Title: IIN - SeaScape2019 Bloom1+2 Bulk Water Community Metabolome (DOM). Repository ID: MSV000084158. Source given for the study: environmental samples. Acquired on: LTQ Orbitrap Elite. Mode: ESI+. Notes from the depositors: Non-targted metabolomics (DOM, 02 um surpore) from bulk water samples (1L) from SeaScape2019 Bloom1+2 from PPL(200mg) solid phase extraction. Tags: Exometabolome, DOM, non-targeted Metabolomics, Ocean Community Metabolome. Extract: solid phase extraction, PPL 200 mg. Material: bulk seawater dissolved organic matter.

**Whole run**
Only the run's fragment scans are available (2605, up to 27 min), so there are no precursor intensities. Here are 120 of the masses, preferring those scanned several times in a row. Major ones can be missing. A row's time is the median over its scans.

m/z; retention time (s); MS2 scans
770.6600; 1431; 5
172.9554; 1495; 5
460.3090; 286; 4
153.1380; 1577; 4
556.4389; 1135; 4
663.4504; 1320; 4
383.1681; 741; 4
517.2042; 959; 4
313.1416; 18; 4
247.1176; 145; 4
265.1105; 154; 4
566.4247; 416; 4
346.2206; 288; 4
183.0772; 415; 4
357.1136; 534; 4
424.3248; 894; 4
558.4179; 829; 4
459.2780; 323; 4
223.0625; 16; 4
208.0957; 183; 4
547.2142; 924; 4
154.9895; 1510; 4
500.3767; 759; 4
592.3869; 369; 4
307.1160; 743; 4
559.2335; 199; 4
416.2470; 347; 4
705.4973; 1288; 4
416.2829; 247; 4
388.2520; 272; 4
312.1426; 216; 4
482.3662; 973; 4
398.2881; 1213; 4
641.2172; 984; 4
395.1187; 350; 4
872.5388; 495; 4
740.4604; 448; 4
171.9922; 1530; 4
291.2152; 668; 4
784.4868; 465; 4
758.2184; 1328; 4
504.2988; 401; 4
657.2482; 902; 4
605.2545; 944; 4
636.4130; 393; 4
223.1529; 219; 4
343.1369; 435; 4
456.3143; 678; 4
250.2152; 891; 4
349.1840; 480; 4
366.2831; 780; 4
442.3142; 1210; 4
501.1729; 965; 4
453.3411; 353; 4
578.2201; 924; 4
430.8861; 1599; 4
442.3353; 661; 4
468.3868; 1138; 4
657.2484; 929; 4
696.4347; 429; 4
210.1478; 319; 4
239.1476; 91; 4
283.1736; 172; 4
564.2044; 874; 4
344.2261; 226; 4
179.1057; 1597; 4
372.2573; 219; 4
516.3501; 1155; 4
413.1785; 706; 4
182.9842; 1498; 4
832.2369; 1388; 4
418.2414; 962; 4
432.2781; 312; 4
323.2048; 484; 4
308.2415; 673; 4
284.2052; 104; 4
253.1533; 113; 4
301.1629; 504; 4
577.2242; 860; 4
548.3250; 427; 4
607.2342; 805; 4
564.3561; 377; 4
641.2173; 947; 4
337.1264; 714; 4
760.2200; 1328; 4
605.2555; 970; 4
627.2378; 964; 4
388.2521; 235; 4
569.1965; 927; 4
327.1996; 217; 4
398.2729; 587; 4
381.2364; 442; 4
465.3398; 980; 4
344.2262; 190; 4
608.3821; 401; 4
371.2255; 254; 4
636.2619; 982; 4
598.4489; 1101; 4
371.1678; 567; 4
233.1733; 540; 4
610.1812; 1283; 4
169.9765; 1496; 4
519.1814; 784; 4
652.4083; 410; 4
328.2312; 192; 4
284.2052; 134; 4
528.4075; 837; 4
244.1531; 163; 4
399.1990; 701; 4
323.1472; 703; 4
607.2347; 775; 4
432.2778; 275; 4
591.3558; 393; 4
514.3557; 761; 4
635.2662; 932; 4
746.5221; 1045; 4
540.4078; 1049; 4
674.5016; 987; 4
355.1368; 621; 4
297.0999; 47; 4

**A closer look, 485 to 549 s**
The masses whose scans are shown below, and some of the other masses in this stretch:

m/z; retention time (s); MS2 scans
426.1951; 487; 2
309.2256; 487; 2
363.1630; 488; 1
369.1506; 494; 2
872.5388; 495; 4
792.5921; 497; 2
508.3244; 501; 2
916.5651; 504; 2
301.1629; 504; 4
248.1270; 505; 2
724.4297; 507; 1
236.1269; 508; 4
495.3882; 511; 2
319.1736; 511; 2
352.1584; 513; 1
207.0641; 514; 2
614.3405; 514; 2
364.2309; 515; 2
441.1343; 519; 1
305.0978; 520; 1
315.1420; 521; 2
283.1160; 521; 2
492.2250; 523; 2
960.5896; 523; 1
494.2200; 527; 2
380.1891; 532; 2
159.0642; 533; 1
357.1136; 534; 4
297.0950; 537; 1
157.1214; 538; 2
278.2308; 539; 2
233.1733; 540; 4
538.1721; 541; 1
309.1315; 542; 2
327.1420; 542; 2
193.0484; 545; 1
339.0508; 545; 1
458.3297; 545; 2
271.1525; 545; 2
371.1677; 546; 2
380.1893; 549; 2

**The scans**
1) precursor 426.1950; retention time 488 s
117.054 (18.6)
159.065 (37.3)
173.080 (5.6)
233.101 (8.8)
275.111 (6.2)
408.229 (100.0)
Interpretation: Ion formula C17H32NO11+; adduct and structure open. A better scan would help confirm this. Much of the strong signal is not assigned to this ion.

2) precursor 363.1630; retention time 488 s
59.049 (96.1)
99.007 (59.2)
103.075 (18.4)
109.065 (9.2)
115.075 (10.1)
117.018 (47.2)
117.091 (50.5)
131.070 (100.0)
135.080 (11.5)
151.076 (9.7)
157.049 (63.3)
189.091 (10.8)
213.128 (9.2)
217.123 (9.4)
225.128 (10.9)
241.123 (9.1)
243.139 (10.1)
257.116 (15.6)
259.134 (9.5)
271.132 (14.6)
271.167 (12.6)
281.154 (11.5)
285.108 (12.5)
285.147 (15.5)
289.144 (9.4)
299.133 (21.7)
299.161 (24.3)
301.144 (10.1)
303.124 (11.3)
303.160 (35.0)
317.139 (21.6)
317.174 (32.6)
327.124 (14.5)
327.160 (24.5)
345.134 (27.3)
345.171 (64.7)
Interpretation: Tentative composition C16H27O9+. (p = 0.52).
Peaks: 59.049 C3H7O+; 99.007 C4H3O3+; 103.075 C5H11O2+; 109.065 C7H9O+; 115.075 C6H11O2+; 117.018 C4H5O4+; 117.091 C6H13O2+; 131.070 C6H11O3+; 135.080 C9H11O+; 151.076 C9H11O2+; 157.049 C7H9O4+; 189.091 C12H13O2+; 299.133 C11H23O9+ (C5H4 lost)

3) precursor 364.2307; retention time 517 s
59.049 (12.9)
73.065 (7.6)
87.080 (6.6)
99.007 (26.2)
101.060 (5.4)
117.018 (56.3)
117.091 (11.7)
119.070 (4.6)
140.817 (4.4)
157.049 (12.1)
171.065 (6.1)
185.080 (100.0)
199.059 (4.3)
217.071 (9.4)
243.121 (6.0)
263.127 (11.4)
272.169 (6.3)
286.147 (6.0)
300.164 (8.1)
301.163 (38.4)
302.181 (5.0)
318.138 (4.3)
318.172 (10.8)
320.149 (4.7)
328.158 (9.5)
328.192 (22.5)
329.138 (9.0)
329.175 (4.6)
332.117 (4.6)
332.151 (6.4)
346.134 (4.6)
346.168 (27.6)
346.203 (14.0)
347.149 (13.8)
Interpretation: Likely formula C17H30O7 ([M+NH4]+, ion C17H34NO7+). (p = 0.83).
Peaks: 59.049 C3H7O+; 73.065 C4H9O+; 87.080 C5H11O+; 99.007 C4H3O3+; 101.060 C5H9O2+; 117.018 C4H5O4+; 117.091 C6H13O2+; 119.070 C5H11O3+; 157.049 C7H9O4+; 171.065 C8H11O4+; 185.080 C9H13O4+; 199.059 C9H11O5+; 301.163 C15H25O6+

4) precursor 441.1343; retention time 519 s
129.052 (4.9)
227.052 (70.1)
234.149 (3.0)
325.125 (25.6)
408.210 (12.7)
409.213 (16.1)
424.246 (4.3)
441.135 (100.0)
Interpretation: Likely formula C18H26O11 ([M+Na]+, ion C18H26NaO11+). (p = 0.87). Class: Carboxylic acids and derivatives. Another ion of the same compound would help confirm this.
Peaks: 129.052 C4H10NaO3+; 227.052 C8H12NaO6+; 325.125 C14H22NaO7+; 441.135 C18H26NaO11+ (precursor)

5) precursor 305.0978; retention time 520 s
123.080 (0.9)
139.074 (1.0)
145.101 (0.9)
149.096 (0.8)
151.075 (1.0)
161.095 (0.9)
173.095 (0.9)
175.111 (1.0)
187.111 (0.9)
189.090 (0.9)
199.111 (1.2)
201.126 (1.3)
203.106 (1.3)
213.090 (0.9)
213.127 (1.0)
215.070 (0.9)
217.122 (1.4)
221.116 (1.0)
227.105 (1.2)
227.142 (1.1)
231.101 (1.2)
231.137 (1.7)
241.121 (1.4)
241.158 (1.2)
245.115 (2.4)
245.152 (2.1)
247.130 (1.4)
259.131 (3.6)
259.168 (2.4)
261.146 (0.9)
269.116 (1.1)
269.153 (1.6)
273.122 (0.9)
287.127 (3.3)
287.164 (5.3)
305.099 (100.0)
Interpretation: Ion formula C14H18NaO6+; adduct and structure open. Another ion of the same compound would help confirm this.

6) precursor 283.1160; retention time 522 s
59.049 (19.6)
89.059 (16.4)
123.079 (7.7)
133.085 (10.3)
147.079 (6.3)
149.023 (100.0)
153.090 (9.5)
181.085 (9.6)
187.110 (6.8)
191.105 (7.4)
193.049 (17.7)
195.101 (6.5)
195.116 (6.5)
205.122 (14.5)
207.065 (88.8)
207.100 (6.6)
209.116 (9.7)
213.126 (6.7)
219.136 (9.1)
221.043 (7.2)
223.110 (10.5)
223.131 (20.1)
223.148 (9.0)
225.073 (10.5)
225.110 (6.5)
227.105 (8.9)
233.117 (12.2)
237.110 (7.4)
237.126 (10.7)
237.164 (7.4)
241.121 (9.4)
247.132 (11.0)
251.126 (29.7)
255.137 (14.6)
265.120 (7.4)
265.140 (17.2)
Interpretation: Ranked ion formulas (unconfirmed): C14H19O6+, score 0.84. The first would be C14H18O6 as [M+H]+. If C14H19O6+: assigned ions: 225.110 C12H17O4+, 221.043 C11H9O5+, 209.116 C12H17O3+, 207.100 C12H15O3+, 207.065 C11H11O4+, 205.122 C13H17O2+, 195.101 C11H15O3+, 193.049 C10H9O4+, 191.105 C12H15O2+, 181.085 C10H13O3+, 153.090 C9H13O2+, 149.023 C8H5O3+, 147.079 C10H11O+, 133.085 C6H13O3+, 89.059 C4H9O2+, 59.049 C3H7O+.

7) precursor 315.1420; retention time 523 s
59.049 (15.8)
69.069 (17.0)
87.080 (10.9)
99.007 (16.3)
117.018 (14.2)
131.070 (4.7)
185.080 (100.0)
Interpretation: Tentative composition C15H23O7+. (p = 0.85).
Possible structures for C15H22O7 [M+H]+ (probability): CC1(C)COC(=O)C=CC(=O)OCC(C)(C)COC(=O)OC1 (in silico) (0.12); none of these (0.88)
Peaks: 59.049 C3H7O+; 69.069 C5H9+; 87.080 C5H11O+; 99.007 C4H3O3+; 117.018 C4H5O4+; 131.070 C6H11O3+; 185.080 C9H13O4+

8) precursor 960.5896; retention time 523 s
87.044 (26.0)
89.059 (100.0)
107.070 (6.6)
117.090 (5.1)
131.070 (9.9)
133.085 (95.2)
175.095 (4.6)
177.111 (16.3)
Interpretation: [M+NH4]+ of C42H86O22, probably OCCOCCOCCOCCOCCOCCOCCOCCOCCOCCOCCOCCOCCOCCOCCOCCOCCOCCOCCOCCOCCO. (p = 0.77). Class: Organooxygen compounds.
Possible structures for C42H86O22 [M+NH4]+ (probability): OCCOCCOCCOCCOCCOCCOCCOCCOCCOCCOCCOCCOCCOCCOCCOCCOCCOCCOCCOCCOCCO (0.77); none of these (0.23)
Peaks: 87.044 C4H7O2+; 89.059 C4H9O2+; 107.070 C4H11O3+; 117.090 C6H13O2+; 131.070 C6H11O3+; 133.085 C6H13O3+; 175.095 C8H15O4+; 177.111 C8H17O4+

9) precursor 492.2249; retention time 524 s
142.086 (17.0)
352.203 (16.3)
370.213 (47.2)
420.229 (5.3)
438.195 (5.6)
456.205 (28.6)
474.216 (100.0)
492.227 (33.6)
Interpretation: Mass differences fit H2O to 474.216, 2 H2O to 456.205. Small ions: 142.086 C7H12NO2+. Ranked ion formulas (unconfirmed): C28H36ClNNaO3+, score 0.09.

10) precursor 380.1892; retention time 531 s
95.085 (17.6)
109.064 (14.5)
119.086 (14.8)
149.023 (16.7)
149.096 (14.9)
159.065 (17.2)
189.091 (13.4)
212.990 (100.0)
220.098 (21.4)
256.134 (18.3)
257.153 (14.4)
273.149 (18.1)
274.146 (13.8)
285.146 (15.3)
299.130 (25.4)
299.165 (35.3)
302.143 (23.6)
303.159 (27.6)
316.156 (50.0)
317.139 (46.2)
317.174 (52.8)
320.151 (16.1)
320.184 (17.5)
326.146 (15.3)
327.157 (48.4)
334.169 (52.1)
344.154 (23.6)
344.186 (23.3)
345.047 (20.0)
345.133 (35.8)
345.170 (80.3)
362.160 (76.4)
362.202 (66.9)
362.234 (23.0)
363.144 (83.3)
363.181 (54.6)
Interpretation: Tentative composition C16H30NO9+. Another ion of the same compound would help confirm this.

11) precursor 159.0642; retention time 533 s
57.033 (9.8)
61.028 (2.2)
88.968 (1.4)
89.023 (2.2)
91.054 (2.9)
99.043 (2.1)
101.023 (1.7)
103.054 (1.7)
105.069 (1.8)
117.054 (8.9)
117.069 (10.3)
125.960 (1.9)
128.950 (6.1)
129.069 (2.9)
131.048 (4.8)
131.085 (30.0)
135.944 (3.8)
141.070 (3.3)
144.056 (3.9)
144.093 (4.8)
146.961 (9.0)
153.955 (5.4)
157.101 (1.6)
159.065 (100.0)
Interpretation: Likely formula C7H10O4 ([M+H]+, ion C7H11O4+).

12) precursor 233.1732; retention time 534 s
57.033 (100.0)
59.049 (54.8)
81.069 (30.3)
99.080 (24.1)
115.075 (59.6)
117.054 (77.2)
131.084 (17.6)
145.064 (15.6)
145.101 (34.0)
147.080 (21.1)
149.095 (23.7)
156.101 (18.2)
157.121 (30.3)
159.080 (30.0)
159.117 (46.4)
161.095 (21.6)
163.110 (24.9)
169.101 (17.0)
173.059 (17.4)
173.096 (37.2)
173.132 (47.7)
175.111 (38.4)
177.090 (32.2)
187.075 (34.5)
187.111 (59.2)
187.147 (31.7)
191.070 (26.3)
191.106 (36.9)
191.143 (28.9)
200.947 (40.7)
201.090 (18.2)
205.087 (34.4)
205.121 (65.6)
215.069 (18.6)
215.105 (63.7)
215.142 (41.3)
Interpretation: Likely formula C12H24O4 ([M+H]+, ion C12H25O4+).

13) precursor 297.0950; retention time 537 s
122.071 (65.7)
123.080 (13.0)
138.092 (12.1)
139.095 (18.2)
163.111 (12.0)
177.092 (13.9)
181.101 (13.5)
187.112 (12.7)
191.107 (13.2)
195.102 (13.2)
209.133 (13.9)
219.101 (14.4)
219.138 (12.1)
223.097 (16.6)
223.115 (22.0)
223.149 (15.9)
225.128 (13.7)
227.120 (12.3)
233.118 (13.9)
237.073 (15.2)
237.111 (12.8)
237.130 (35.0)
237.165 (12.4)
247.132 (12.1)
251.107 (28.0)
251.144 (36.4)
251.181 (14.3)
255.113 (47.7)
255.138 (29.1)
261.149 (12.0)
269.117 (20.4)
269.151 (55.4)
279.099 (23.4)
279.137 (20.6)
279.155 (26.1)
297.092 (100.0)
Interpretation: Small ions: 163.111 C11H15O+, 123.080 C8H11O+, 122.071 C6H8N3+.

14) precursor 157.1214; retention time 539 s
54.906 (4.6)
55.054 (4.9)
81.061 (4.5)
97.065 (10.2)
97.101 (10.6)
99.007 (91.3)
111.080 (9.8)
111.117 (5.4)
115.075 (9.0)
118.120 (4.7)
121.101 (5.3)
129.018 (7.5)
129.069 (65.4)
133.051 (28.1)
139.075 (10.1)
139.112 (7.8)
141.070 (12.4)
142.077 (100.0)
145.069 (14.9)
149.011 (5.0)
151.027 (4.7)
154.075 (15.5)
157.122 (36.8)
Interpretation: Likely formula C9H16O2 ([M+H]+, ion C9H17O2+).

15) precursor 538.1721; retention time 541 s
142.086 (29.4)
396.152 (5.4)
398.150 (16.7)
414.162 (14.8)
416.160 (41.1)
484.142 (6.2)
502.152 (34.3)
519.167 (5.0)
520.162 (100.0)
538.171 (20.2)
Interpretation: Mass differences fit H2O to 520.162, 2 H2O to 502.152. Small ions: 142.086 C7H12NO2+.

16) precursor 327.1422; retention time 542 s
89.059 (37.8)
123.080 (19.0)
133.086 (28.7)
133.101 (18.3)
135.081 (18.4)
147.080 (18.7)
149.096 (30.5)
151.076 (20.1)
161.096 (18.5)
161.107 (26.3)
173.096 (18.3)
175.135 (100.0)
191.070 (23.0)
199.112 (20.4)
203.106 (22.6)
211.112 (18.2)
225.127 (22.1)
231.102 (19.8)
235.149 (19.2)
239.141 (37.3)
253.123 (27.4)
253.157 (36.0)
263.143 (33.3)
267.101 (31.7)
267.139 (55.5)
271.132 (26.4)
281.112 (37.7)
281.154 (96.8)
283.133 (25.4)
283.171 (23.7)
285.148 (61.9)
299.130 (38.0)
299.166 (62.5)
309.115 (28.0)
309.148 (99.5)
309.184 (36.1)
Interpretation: Ion formula C16H23O7+; adduct and structure open. A better scan would help confirm this.

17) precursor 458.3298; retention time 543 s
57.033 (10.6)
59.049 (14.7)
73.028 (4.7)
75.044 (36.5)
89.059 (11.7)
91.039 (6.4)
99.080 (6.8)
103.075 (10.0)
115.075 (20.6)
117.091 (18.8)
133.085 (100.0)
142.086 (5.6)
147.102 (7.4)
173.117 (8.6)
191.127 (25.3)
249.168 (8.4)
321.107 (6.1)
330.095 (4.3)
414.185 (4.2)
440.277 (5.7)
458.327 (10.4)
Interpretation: Likely formula C21H44O9 ([M+NH4]+, ion C21H48NO9+). (p = 0.89).
Possible structures for C21H44O9 [M+NH4]+ (probability): CC(O)COC(C)COCC(COCC(C)OCC(C)O)OCC(C)OCC(C)O (0.18); CC(CO)OCC(C)OCC(C)OCC(C)OCC(C)OCC(C)OCC(O)CO (0.11); none of these (0.71)
Peaks: 57.033 C3H5O+; 59.049 C3H7O+; 73.028 C3H5O2+; 75.044 C3H7O2+; 89.059 C4H9O2+; 91.039 C3H7O3+; 99.080 C6H11O+; 103.075 C5H11O2+; 115.075 C6H11O2+; 117.091 C6H13O2+; 133.085 C6H13O3+; 147.102 C7H15O3+; 173.117 C9H17O3+; 191.127 C9H19O4+; 249.168 C12H25O5+; 458.327 C21H48NO9+ (precursor)

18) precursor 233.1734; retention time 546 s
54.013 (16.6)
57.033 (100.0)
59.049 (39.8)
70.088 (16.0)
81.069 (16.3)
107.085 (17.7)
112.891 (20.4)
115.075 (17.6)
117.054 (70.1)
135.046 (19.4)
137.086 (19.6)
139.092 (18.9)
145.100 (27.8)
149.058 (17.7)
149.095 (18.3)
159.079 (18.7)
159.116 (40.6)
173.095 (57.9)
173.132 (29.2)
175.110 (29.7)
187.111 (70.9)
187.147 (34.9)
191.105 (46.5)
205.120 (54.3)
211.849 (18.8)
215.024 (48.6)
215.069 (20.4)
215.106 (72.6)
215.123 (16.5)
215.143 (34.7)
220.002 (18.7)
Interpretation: Tentative composition C12H25O4+.

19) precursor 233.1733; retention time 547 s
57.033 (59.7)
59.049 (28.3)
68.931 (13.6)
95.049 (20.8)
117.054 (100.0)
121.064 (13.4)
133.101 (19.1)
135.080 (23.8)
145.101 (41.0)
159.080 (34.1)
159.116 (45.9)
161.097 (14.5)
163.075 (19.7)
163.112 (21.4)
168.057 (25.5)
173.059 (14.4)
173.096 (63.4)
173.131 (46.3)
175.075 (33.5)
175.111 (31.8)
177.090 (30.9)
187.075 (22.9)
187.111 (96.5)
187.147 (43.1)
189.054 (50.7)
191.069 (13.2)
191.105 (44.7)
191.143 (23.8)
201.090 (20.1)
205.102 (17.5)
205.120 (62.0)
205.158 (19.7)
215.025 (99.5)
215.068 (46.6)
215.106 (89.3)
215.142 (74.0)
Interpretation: Tentative composition C12H25O4+. A better scan would help confirm this.

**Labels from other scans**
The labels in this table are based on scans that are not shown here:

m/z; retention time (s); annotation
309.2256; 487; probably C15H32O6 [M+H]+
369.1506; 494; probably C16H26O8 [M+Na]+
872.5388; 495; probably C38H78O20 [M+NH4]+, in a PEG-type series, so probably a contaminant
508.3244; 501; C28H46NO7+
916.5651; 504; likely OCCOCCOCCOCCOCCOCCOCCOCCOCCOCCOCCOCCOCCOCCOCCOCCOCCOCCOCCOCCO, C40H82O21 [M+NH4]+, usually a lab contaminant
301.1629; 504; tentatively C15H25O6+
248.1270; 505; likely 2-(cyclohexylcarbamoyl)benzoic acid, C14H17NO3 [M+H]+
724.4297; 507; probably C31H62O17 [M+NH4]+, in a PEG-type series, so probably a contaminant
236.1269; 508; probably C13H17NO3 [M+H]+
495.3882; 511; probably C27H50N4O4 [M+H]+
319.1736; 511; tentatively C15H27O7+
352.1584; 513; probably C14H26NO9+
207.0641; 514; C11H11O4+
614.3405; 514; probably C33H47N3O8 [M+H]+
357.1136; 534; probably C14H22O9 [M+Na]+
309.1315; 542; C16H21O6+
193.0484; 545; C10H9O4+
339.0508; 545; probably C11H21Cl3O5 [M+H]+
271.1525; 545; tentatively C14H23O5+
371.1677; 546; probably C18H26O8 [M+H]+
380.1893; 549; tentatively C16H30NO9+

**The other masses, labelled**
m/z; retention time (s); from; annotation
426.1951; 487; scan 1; probably C17H32NO11+ (the spectrum may be mixed)
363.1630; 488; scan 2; tentatively C16H27O9+
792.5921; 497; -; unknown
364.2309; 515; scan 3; probably C17H30O7 [M+NH4]+
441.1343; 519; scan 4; probably C18H26O11 [M+Na]+
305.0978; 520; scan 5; probably C14H18NaO6+
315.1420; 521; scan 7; tentatively C15H23O7+
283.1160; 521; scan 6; unknown
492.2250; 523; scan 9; unknown
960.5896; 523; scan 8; likely OCCOCCOCCOCCOCCOCCOCCOCCOCCOCCOCCOCCOCCOCCOCCOCCOCCOCCOCCOCCOCCO, C42H86O22 [M+NH4]+, usually a lab contaminant
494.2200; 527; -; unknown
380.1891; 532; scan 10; tentatively C16H30NO9+
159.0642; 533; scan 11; probably C7H10O4 [M+H]+
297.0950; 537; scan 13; unknown
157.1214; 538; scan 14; probably C9H16O2 [M+H]+
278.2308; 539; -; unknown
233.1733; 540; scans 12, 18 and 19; probably C12H24O4 [M+H]+
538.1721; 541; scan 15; unknown
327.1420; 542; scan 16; probably C16H23O7+
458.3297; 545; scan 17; probably C21H44O9 [M+NH4]+